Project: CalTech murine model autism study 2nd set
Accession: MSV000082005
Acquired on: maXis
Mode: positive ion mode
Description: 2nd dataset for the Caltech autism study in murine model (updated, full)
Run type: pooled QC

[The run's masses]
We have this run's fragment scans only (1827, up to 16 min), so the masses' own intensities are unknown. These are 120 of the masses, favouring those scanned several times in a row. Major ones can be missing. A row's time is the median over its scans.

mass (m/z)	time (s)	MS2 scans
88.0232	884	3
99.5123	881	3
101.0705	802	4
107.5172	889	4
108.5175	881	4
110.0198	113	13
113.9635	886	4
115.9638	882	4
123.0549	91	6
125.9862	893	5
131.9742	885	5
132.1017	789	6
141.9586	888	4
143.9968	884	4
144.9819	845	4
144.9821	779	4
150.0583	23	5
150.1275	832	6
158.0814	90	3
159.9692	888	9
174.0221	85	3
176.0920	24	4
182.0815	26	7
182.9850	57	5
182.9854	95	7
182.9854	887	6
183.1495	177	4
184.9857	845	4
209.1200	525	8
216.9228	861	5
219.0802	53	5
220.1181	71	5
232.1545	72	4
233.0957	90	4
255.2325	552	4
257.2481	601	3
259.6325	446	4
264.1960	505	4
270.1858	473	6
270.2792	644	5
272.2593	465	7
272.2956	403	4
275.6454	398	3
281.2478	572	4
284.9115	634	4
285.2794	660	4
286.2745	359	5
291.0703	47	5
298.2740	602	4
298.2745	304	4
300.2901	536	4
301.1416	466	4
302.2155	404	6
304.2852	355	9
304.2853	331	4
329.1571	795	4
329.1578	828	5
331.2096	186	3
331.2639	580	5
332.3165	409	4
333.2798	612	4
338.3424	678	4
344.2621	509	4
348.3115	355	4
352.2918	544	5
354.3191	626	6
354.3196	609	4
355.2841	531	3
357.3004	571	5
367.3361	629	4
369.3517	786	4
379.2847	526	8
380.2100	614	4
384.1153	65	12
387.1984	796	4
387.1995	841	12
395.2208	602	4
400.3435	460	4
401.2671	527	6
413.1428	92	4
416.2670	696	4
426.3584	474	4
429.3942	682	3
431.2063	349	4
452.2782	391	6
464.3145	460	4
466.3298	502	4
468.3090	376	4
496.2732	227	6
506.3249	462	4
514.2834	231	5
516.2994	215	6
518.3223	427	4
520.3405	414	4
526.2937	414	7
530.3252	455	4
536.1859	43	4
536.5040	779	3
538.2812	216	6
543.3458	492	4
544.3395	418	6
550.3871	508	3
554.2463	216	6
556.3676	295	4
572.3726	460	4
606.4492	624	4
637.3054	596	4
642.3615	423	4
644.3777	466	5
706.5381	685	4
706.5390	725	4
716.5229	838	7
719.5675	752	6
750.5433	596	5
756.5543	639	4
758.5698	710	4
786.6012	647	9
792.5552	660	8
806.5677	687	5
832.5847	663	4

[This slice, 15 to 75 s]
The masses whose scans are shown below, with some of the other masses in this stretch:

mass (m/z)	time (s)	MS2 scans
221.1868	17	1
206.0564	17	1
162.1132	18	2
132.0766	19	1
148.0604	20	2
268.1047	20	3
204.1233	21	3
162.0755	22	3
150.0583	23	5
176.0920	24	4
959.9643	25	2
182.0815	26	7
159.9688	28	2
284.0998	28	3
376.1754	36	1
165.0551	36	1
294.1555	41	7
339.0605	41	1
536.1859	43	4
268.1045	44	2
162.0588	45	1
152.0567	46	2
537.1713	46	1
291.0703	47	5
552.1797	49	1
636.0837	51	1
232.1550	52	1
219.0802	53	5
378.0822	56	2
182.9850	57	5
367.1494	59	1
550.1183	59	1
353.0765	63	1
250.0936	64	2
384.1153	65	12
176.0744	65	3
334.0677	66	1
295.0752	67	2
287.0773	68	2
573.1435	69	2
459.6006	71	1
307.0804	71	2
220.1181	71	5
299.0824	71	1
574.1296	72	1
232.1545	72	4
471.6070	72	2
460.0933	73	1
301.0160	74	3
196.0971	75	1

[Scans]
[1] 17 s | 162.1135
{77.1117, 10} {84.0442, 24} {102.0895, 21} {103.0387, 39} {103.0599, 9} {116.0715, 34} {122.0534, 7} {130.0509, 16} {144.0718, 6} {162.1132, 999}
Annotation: The ion is C7H16NO3+. Confidence 0.99.
Annotated peaks: 84.0442 = C4H6NO+ | 103.0387 = C4H7O3+ loss of C3H9N | 116.0715 = C5H10NO2+ loss of C2H6O | 162.1132 = C7H16NO3+ precursor

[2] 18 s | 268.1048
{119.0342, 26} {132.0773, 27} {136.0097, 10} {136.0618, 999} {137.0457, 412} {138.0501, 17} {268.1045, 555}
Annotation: [M+H]+ of C10H13N5O4, probably Adenosine, Nc1ncnc2c1ncn2C1OC(CO)C(O)C1O. Confidence 0.83.
Candidates for C10H13N5O4 [M+H]+, with the chance of each: 83% Adenosine, Nc1ncnc2c1ncn2C1OC(CO)C(O)C1O | 17% something else
Annotated peaks: 136.0618 = C5H6N5+ protonated adenine | 137.0457 = C5H5N4O+ | 268.1045 = C10H14N5O4+ precursor

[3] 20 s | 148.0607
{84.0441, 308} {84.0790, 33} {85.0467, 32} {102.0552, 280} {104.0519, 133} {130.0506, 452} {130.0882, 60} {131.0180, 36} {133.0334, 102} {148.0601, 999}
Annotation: The ion is C5H10NO4+. Confidence 1.00. Likely class: Carboxylic acids and derivatives. Possibly formed in the source.
Annotated peaks: 84.0441 = C4H6NO+ loss of CH2O2 + H2O | 102.0552 = C4H8NO2+ loss of CH2O2 | 130.0506 = C5H8NO3+ loss of H2O | 148.0601 = C5H10NO4+ precursor

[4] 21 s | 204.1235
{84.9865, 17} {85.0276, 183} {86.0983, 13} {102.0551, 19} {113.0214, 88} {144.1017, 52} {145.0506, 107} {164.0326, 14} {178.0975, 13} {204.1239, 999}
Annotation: The ion is C9H18NO4+. A better scan would help confirm this. Confidence 0.97.
Candidates for C9H18NO4 [M]+, with the chance of each: 11% Acetylcarnitine, CC(=O)OC(CC(=O)O)C[N+](C)(C)C | 89% something else
Annotated peaks: 85.0276 = C4H5O2+ | 102.0551 = C4H8NO2+ | 144.1017 = C7H14NO2+ loss of C2H4O2 | 204.1239 = C9H18NO4+ precursor

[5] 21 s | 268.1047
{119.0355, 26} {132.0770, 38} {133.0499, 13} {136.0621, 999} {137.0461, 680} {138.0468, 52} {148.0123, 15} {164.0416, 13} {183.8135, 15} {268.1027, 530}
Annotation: [M+H]+ of C10H13N5O4, probably Adenosine, Nc1ncnc2c1ncn2C1OC(CO)C(O)C1O. Confidence 0.82.
Candidates for C10H13N5O4 [M+H]+, with the chance of each: 82% Adenosine, Nc1ncnc2c1ncn2C1OC(CO)C(O)C1O | 18% something else
Annotated peaks: 136.0621 = C5H6N5+ protonated adenine | 137.0461 = C5H5N4O+ | 268.1027 = C10H14N5O4+ precursor

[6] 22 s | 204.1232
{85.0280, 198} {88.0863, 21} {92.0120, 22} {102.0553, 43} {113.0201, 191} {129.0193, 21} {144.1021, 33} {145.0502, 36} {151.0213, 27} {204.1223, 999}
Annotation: The ion is C9H18NO4+. Confidence 0.99.
Candidates for C9H18NO4 [M]+, with the chance of each: 13% Acetylcarnitine, CC(=O)OC(CC(=O)O)C[N+](C)(C)C | 87% something else
Annotated peaks: 85.0280 = C4H5O2+ | 102.0553 = C4H8NO2+ | 144.1021 = C7H14NO2+ loss of C2H4O2 | 145.0502 = C6H9O4+ loss of C3H9N | 204.1223 = C9H18NO4+ precursor

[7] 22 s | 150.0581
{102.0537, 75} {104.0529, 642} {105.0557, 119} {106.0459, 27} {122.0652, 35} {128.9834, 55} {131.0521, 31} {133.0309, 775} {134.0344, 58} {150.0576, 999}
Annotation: [M+H]+ of C5H11NO2S, probably Methionine, CSCCC(N)C(=O)O. Confidence 0.80. Likely class: Carboxylic acids and derivatives. A better scan would help confirm this.
Candidates for C5H11NO2S [M+H]+, with the chance of each: 80% Methionine, CSCCC(N)C(=O)O | 20% something else
Annotated peaks: 104.0529 = C4H10NS+ loss of CH2O2 | 133.0309 = C5H9O2S+ loss of NH3 | 150.0576 = C5H12NO2S+ precursor

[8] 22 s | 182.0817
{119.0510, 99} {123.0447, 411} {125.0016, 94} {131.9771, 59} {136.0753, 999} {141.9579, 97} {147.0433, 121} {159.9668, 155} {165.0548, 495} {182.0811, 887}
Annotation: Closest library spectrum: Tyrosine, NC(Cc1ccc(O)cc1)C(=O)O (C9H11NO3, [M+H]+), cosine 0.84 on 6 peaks; too weak to name it. Tentative formulas, best first: C9H12NO3+ 0.93. If right, neutral C9H11NO3, [M+H]+. Assuming C9H12NO3+: fragments: 165.0548 C9H9O3+, 147.0433 C9H7O2+, 136.0753 C8H10NO+, 123.0447 C7H7O2+. Precursor loses NH3 to 165.0548, CH2O2 to 136.0753.

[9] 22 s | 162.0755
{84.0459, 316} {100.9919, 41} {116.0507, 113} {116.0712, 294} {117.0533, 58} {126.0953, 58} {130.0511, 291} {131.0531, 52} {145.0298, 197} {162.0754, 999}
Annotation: Ion C6H12NO4+, likely [M+H]+ of C6H11NO4; structure open.

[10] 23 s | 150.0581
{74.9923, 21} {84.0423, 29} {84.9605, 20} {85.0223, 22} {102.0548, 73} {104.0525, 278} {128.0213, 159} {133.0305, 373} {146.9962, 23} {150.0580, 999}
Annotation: The ion is C5H12NO2S+. A better scan would help confirm this.

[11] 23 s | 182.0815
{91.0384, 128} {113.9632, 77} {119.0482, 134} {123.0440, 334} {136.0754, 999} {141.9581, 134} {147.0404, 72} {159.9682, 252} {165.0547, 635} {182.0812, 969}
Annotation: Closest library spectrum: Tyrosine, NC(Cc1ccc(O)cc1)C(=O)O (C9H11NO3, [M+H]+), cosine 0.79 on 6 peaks; too weak to name it. Tentative formulas, best first: C9H12NO3+ 0.91. If right, neutral C9H11NO3, [M+H]+. Assuming C9H12NO3+: peaks explained: 165.0547 C9H9O3+, 136.0754 C8H10NO+, 123.0440 C7H7O2+, 91.0384 C3H7O3+. Precursor loses NH3 to 165.0547, CH2O2 to 136.0754.

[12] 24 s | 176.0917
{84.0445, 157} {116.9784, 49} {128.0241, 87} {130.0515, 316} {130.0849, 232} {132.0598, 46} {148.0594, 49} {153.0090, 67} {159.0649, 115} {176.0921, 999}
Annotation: Ion C7H14NO4+, likely [M+H]+ of C7H13NO4; structure open.

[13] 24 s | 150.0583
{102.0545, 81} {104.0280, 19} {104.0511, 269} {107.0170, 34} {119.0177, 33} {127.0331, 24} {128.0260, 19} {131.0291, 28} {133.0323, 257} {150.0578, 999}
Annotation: The ion is C5H12NO2S+. A better scan would help confirm this. Confidence 0.98.
Annotated peaks: 102.0545 = C4H8NO2+ loss of CH4S | 107.0170 = C3H7O2S+ loss of C2H5N | 133.0323 = C5H9O2S+ loss of NH3 | 150.0578 = C5H12NO2S+ precursor

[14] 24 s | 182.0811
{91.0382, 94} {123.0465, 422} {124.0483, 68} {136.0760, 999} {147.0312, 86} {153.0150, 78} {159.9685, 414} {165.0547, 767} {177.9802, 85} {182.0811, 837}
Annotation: [M+H]+ of C9H11NO3, probably Tyrosine, NC(Cc1ccc(O)cc1)C(=O)O. A better scan would help confirm this. Confidence 0.77.
Candidates for C9H11NO3 [M+H]+, with the chance of each: 77% Tyrosine, NC(Cc1ccc(O)cc1)C(=O)O | 23% something else
Annotated peaks: 91.0382 = C3H7O3+ loss of C6H5N | 136.0760 = C8H10NO+ tyrosine immonium | 165.0547 = C9H9O3+ loss of NH3 | 182.0811 = C9H12NO3+ precursor

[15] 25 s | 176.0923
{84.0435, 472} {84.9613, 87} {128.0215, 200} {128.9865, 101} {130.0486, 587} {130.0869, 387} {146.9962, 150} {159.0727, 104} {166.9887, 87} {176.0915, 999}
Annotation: Ion C7H14NO4+, likely [M+H]+ of C7H13NO4; structure open.

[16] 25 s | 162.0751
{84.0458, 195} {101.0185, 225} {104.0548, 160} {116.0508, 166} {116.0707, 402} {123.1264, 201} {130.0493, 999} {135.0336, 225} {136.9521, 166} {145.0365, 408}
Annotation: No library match. No confident formula. Precursor loses CH4O to 130.0493, CH2O2 to 116.0707. Fragments with one fitting formula: 130.0493 C5H8NO3+, 116.0707 C5H10NO2+.

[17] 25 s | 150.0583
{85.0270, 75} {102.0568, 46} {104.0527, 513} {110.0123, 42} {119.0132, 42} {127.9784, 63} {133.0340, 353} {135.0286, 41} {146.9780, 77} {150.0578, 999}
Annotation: The ion is C5H12NO2S+. A better scan would help confirm this.

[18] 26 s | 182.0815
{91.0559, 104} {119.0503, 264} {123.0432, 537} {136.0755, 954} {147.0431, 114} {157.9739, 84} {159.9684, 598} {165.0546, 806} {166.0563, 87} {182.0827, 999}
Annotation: [M+H]+ of C9H11NO3, probably Tyrosine, NC(Cc1ccc(O)cc1)C(=O)O. A better scan would help confirm this. Confidence 0.77.
Candidates for C9H11NO3 [M+H]+, with the chance of each: 77% Tyrosine, NC(Cc1ccc(O)cc1)C(=O)O | 23% something else
Annotated peaks: 123.0432 = C7H7O2+ loss of C2H5NO | 136.0755 = C8H10NO+ tyrosine immonium | 165.0546 = C9H9O3+ loss of NH3 | 182.0827 = C9H12NO3+ precursor

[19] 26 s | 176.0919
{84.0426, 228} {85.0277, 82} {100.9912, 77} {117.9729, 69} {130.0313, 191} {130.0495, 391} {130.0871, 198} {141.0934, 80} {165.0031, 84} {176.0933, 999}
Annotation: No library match. No confident formula. Precursor loses CH2O2 to 130.0871, C2H6O to 130.0495, C3H9NO2 to 85.0277. Fragments with one fitting formula: 130.0871 C6H12NO2+, 130.0495 C5H8NO3+, 85.0277 C4H5O2+.

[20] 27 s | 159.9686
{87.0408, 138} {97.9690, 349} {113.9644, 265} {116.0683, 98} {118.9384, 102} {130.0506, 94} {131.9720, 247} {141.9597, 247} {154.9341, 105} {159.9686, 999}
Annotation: Reads as inorganic or metal-containing ion. Confidence 0.80.

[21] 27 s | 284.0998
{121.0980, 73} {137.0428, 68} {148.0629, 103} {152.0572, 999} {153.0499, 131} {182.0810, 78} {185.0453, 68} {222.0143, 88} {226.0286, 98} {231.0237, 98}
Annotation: Ion C10H14N5O5+, likely [M+H]+ of C10H13N5O5; structure open. A better scan would help confirm this. Confidence 0.89.
Candidates for C10H13N5O5 [M+H]+, with the chance of each: 9% Guanosine, Nc1nc2c(ncn2C2OC(CO)C(O)C2O)c(=O)[nH]1 | 3% Nc1[nH]c(=O)nc2c1ncn2C1(O)C(O)COC1CO | 88% something else
Annotated peaks: 148.0629 = C8H8N2O+• | 152.0572 = C5H6N5O+ | 153.0499 = C3H9N2O5+

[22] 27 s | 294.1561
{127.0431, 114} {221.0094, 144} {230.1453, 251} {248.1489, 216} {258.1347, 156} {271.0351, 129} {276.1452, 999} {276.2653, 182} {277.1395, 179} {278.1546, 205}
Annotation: The ion is C12H24NO7+. A better scan would help confirm this.

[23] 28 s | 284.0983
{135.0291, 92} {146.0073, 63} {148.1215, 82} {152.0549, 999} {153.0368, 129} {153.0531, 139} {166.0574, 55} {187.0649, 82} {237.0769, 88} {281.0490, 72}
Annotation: The ion is C10H14N5O5+. Confidence 0.95.
Annotated peaks: 135.0291 = C4H7O5+ | 152.0549 = C4H10NO5+ | 153.0531 = C6H7N3O2+•

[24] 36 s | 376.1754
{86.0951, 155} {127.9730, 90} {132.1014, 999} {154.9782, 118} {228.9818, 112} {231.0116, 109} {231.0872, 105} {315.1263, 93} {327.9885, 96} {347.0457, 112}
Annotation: Ion C20H26NO6+, likely [M+H]+ of C20H25NO6; structure open. Confidence 0.77. Likely class: Carboxylic acids and derivatives.
Candidates for C20H25NO6 [M+H]+, with the chance of each: 15% CCCCC(NC(=O)C(C)Oc1ccc2c(CC)cc(=O)oc2c1)C(=O)O | 14% CCCCC(NC(=O)C(C)Oc1ccc2c(C)c(C)c(=O)oc2c1)C(=O)O | 12% CCC(C)C(NC(=O)C(C)Oc1ccc2c(C)c(C)c(=O)oc2c1)C(=O)O | 8% Cc1c(C)c2ccc(OC(C)C(=O)NC(CC(C)C)C(=O)O)cc2oc1=O | 6% CCc1cc(=O)oc2cc(OC(C)C(=O)NC(CC(C)C)C(=O)O)ccc12 | 45% something else
Annotated peaks: 132.1014 = C6H14NO2+ | 231.0872 = C10H15O6+

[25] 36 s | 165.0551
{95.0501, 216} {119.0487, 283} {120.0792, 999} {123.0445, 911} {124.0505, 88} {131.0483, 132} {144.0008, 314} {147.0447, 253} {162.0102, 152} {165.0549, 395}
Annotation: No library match. No confident formula. Precursor loses H2O to 147.0447, C2H2O to 123.0445, CH2O2 to 119.0487. Fragments with one fitting formula: 123.0445 C7H7O2+.

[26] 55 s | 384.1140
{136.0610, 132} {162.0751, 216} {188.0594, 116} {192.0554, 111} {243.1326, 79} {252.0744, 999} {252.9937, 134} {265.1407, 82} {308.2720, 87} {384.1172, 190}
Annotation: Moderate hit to S-N6-succinyladenosine, O=C(O)CC(Nc1ncnc2c1ncn2C1OC(CO)C(O)C1O)C(=O)O; C14H17N5O8 as [M+H]+. The formula is firmer than the structure.
Annotated peaks: 252.0744 = C11H12N2O5+• | 384.1172 = C14H18N5O8+ precursor

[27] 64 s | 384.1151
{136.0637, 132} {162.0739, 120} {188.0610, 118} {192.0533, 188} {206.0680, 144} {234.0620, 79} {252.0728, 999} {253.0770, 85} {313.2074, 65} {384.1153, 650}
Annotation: Tentative: S-N6-succinyladenosine (C14H17N5O8, [M+H]+), O=C(O)CC(Nc1ncnc2c1ncn2C1OC(CO)C(O)C1O)C(=O)O, or a close isomer.
Annotated peaks: 136.0637 = C7H8N2O+• | 192.0533 = C9H8N2O3+• | 206.0680 = C8H8N5O2+ | 252.0728 = C9H10N5O4+ | 384.1153 = C14H18N5O8+ precursor

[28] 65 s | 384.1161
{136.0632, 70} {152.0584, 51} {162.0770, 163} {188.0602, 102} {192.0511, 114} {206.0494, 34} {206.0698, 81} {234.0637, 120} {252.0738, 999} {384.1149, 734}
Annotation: Formula C14H17N5O8, ion [M+H]+. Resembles S-N6-succinyladenosine (O=C(O)CC(Nc1ncnc2c1ncn2C1OC(CO)C(O)C1O)C(=O)O) but not peak for peak; possibly an isomer.
Annotated peaks: 234.0637 = C11H10N2O4+• | 252.0738 = C9H10N5O4+ | 384.1149 = C14H18N5O8+ precursor

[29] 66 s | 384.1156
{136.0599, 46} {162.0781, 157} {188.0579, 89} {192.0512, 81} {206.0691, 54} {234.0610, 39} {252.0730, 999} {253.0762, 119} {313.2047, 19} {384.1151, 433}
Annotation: Putatively S-N6-succinyladenosine (C14H17N5O8, [M+H]+): O=C(O)CC(Nc1ncnc2c1ncn2C1OC(CO)C(O)C1O)C(=O)O.
Annotated peaks: 136.0599 = C4H10NO4+ | 162.0781 = C7H8N5+ | 234.0610 = C8H12NO7+ | 252.0730 = C9H10N5O4+ | 384.1151 = C14H18N5O8+ precursor

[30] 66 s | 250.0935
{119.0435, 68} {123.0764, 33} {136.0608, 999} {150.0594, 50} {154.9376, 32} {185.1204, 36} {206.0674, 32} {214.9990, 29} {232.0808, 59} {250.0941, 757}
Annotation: Ion formula probably C10H12N5O3+.

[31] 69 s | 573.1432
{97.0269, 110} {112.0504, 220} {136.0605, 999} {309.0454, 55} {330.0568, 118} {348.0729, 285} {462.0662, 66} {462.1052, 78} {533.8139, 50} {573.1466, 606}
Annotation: Ion C19H26N8O11P+, likely [M+H]+ of C19H25N8O11P; structure open. Confidence 0.74.
Candidates for C19H25N8O11P [M+H]+, with the chance of each: 21% Nc1ccn(C2OC(COP(=O)(O)OC3C(O)C(CO)OC3n3cnc4c(N)ncnc43)C(O)C2O)c(=O)n1 | 18% CpA, Nc1ccn(C2OC(CO)C(OP(=O)(O)OCC3OC(n4cnc5c(N)ncnc54)C(O)C3O)C2O)c(=O)n1 | 10% Nc1ccn(C2OC(COP(=O)(O)OC3C(CO)OC(n4cnc5c(N)ncnc54)C3O)C(O)C2O)c(=O)n1 | 6% Nc1ccn(C2OC(COP(=O)(O)C3(O)C(CO)OC(n4cnc5c(N)ncnc54)C3O)C(O)C2O)c(=O)n1 | 4% Nc1ccn(C2OC(CO)C(C(OP(=O)(O)O)C3OC(n4cnc5c(N)ncnc54)C(O)C3O)C2O)c(=O)n1 | 41% something else
Annotated peaks: 97.0269 = C3H3N3O+• | 112.0504 = C4H6N3O+ | 136.0605 = C4H10NO4+ | 573.1466 = C19H26N8O11P+ precursor

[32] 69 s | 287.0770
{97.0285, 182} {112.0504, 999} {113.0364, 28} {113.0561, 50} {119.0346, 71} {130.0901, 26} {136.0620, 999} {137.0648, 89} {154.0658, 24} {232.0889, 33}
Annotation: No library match. No confident formula. Fragments with one fitting formula: 112.0504 C4H6N3O+, 97.0285 C5H5O2+.

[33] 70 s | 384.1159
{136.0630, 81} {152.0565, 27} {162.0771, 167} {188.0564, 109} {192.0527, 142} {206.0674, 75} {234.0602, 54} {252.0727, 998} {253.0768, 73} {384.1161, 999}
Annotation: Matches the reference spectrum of S-N6-succinyladenosine. Formula C14H17N5O8, ion [M+H]+, structure O=C(O)CC(Nc1ncnc2c1ncn2C1OC(CO)C(O)C1O)C(=O)O.
Annotated peaks: 206.0674 = C8H8N5O2+ | 234.0602 = C8H12NO7+ | 252.0727 = C9H10N5O4+ | 384.1161 = C14H18N5O8+ precursor

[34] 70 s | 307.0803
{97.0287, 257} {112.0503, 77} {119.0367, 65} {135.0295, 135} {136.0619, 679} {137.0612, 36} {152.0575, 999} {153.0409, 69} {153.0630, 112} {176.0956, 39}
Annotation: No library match. No confident formula. Fragments with one fitting formula: 136.0619 C5H6N5+, 112.0503 C4H6N3O+, 97.0287 C5H5O2+.

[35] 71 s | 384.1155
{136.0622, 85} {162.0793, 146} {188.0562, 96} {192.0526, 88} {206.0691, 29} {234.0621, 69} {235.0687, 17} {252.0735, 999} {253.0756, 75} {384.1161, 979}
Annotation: [M+H]+, C14H17N5O8, O=C(O)CC(Nc1ncnc2c1ncn2C1OC(CO)C(O)C1O)C(=O)O, S-N6-succinyladenosine [level 2].
Annotated peaks: 136.0622 = C5H6N5+ protonated adenine | 162.0793 = C9H10N2O+• | 192.0526 = C7H6N5O2+ | 252.0735 = C9H10N5O4+ | 384.1161 = C14H18N5O8+ precursor

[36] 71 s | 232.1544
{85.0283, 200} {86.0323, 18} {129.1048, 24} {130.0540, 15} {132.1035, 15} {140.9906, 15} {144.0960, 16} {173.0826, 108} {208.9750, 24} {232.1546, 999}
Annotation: The ion is C11H22NO4+. Confidence 0.99.
Annotated peaks: 85.0283 = C4H5O2+ | 232.1546 = C11H22NO4+ precursor

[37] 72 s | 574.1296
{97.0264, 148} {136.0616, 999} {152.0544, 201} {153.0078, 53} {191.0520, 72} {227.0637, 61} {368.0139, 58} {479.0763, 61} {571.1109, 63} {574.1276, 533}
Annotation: Ion C19H25N7O12P+, likely [M+H]+ of C19H24N7O12P; structure open. Confidence 0.73.
Candidates for C19H24N7O12P [M+H]+, with the chance of each: 15% Nc1ncnc2c1ncn2C1OC(CO)C(OP(=O)(O)OCC2OC(n3ccc(=O)[nH]c3=O)C(O)C2O)C1O | 12% Nc1ncnc2c1ncn2C1OC(COP(=O)(O)OC2C(O)C(CO)OC2n2ccc(O)nc2=O)C(O)C1O | 10% Uridylyladenosine, Nc1ncnc2c1ncn2C1OC(COP(=O)(O)OC2C(CO)OC(n3ccc(=O)[nH]c3=O)C2O)C(O)C1O | 5% Nc1ncnc2c1ncn2C1OC(CC(OP(=O)(O)O)C2OC(n3ccc(=O)[nH]c3=O)C(O)C2O)C(O)C1O | 5% Nc1ncnc2c1ncn2C1OC(COCC2OC(n3ccc(=O)[nH]c3=O)C(O)C2O)C(O)C1OP(=O)(O)O | 53% something else
Annotated peaks: 136.0616 = C5H6N5+ | 574.1276 = C19H25N7O12P+ precursor

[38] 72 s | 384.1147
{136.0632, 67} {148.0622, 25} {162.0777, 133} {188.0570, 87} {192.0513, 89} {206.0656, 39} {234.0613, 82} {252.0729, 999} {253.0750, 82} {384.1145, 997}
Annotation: Putatively S-N6-succinyladenosine (C14H17N5O8, [M+H]+): O=C(O)CC(Nc1ncnc2c1ncn2C1OC(CO)C(O)C1O)C(=O)O.
Annotated peaks: 148.0622 = C6H6N5+ | 162.0777 = C7H8N5+ | 188.0570 = C8H6N5O+ | 206.0656 = C7H12NO6+ | 252.0729 = C9H10N5O4+ | 384.1145 = C14H18N5O8+ precursor

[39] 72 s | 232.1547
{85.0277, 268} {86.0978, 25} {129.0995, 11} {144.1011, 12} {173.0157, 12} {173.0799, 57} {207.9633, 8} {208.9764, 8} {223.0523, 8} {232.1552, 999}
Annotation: [M+H]+ of CAR 4:0, C11H21NO4 (rule-based lipid annotation).
Annotated peaks: 85.0277 = C4H5O2+ | 144.1011 = C7H14NO2+ loss of C4H8O2 | 232.1552 = C11H22NO4+ precursor

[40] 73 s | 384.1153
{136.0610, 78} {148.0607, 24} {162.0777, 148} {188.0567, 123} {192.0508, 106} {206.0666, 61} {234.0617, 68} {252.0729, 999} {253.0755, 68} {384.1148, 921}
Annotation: Level 2: S-N6-succinyladenosine | C14H17N5O8 | [M+H]+ | O=C(O)CC(Nc1ncnc2c1ncn2C1OC(CO)C(O)C1O)C(=O)O.
Annotated peaks: 148.0607 = C5H10NO4+ | 162.0777 = C7H8N5+ | 188.0567 = C8H6N5O+ | 252.0729 = C9H10N5O4+ | 384.1148 = C14H18N5O8+ precursor

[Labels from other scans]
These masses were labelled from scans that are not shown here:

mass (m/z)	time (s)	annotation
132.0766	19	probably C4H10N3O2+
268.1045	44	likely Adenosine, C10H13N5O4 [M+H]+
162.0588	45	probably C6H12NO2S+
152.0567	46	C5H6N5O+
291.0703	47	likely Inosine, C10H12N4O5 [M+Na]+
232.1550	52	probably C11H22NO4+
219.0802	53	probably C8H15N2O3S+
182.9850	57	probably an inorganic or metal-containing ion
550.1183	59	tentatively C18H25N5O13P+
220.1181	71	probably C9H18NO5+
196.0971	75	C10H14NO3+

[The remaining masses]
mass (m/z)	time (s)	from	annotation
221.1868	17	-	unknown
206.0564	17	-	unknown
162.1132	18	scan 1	C7H16NO3+
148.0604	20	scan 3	C5H10NO4+
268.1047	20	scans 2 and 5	likely Adenosine, C10H13N5O4 [M+H]+
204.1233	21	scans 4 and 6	probably C9H18NO4+
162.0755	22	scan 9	probably C6H11NO4 [M+H]+
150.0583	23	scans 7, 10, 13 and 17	likely Methionine, C5H11NO2S [M+H]+
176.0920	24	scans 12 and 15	probably C7H13NO4 [M+H]+
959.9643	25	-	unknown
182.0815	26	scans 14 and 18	likely Tyrosine, C9H11NO3 [M+H]+
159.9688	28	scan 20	probably an inorganic or metal-containing ion
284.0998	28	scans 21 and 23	probably C10H13N5O5 [M+H]+
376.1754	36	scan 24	probably C20H25NO6 [M+H]+
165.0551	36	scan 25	unknown
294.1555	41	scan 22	probably C12H24NO7+
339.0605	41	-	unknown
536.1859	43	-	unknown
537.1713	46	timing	probably [2M+H]+ of the molecule that gives 291.0703 (likely Inosine)
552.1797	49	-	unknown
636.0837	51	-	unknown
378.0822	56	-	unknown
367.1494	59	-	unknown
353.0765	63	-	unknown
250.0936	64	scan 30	tentatively C10H12N5O3+
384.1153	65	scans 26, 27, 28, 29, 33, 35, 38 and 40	putatively S-N6-succinyladenosine, C14H17N5O8 [M+H]+
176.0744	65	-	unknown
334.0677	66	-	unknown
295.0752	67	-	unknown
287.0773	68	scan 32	unknown
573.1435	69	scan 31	probably C19H25N8O11P [M+H]+
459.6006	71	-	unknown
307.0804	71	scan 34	unknown
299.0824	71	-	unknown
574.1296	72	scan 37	probably C19H24N7O12P [M+H]+
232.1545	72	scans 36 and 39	CAR 4:0, C11H21NO4 [M+H]+
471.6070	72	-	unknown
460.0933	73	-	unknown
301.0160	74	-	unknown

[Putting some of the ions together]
- At 47 s, 2 masses probably come from one molecule, likely Inosine (C10H12N4O5): 291.0703 [M+Na]+ and 537.1713 [2M+H]+.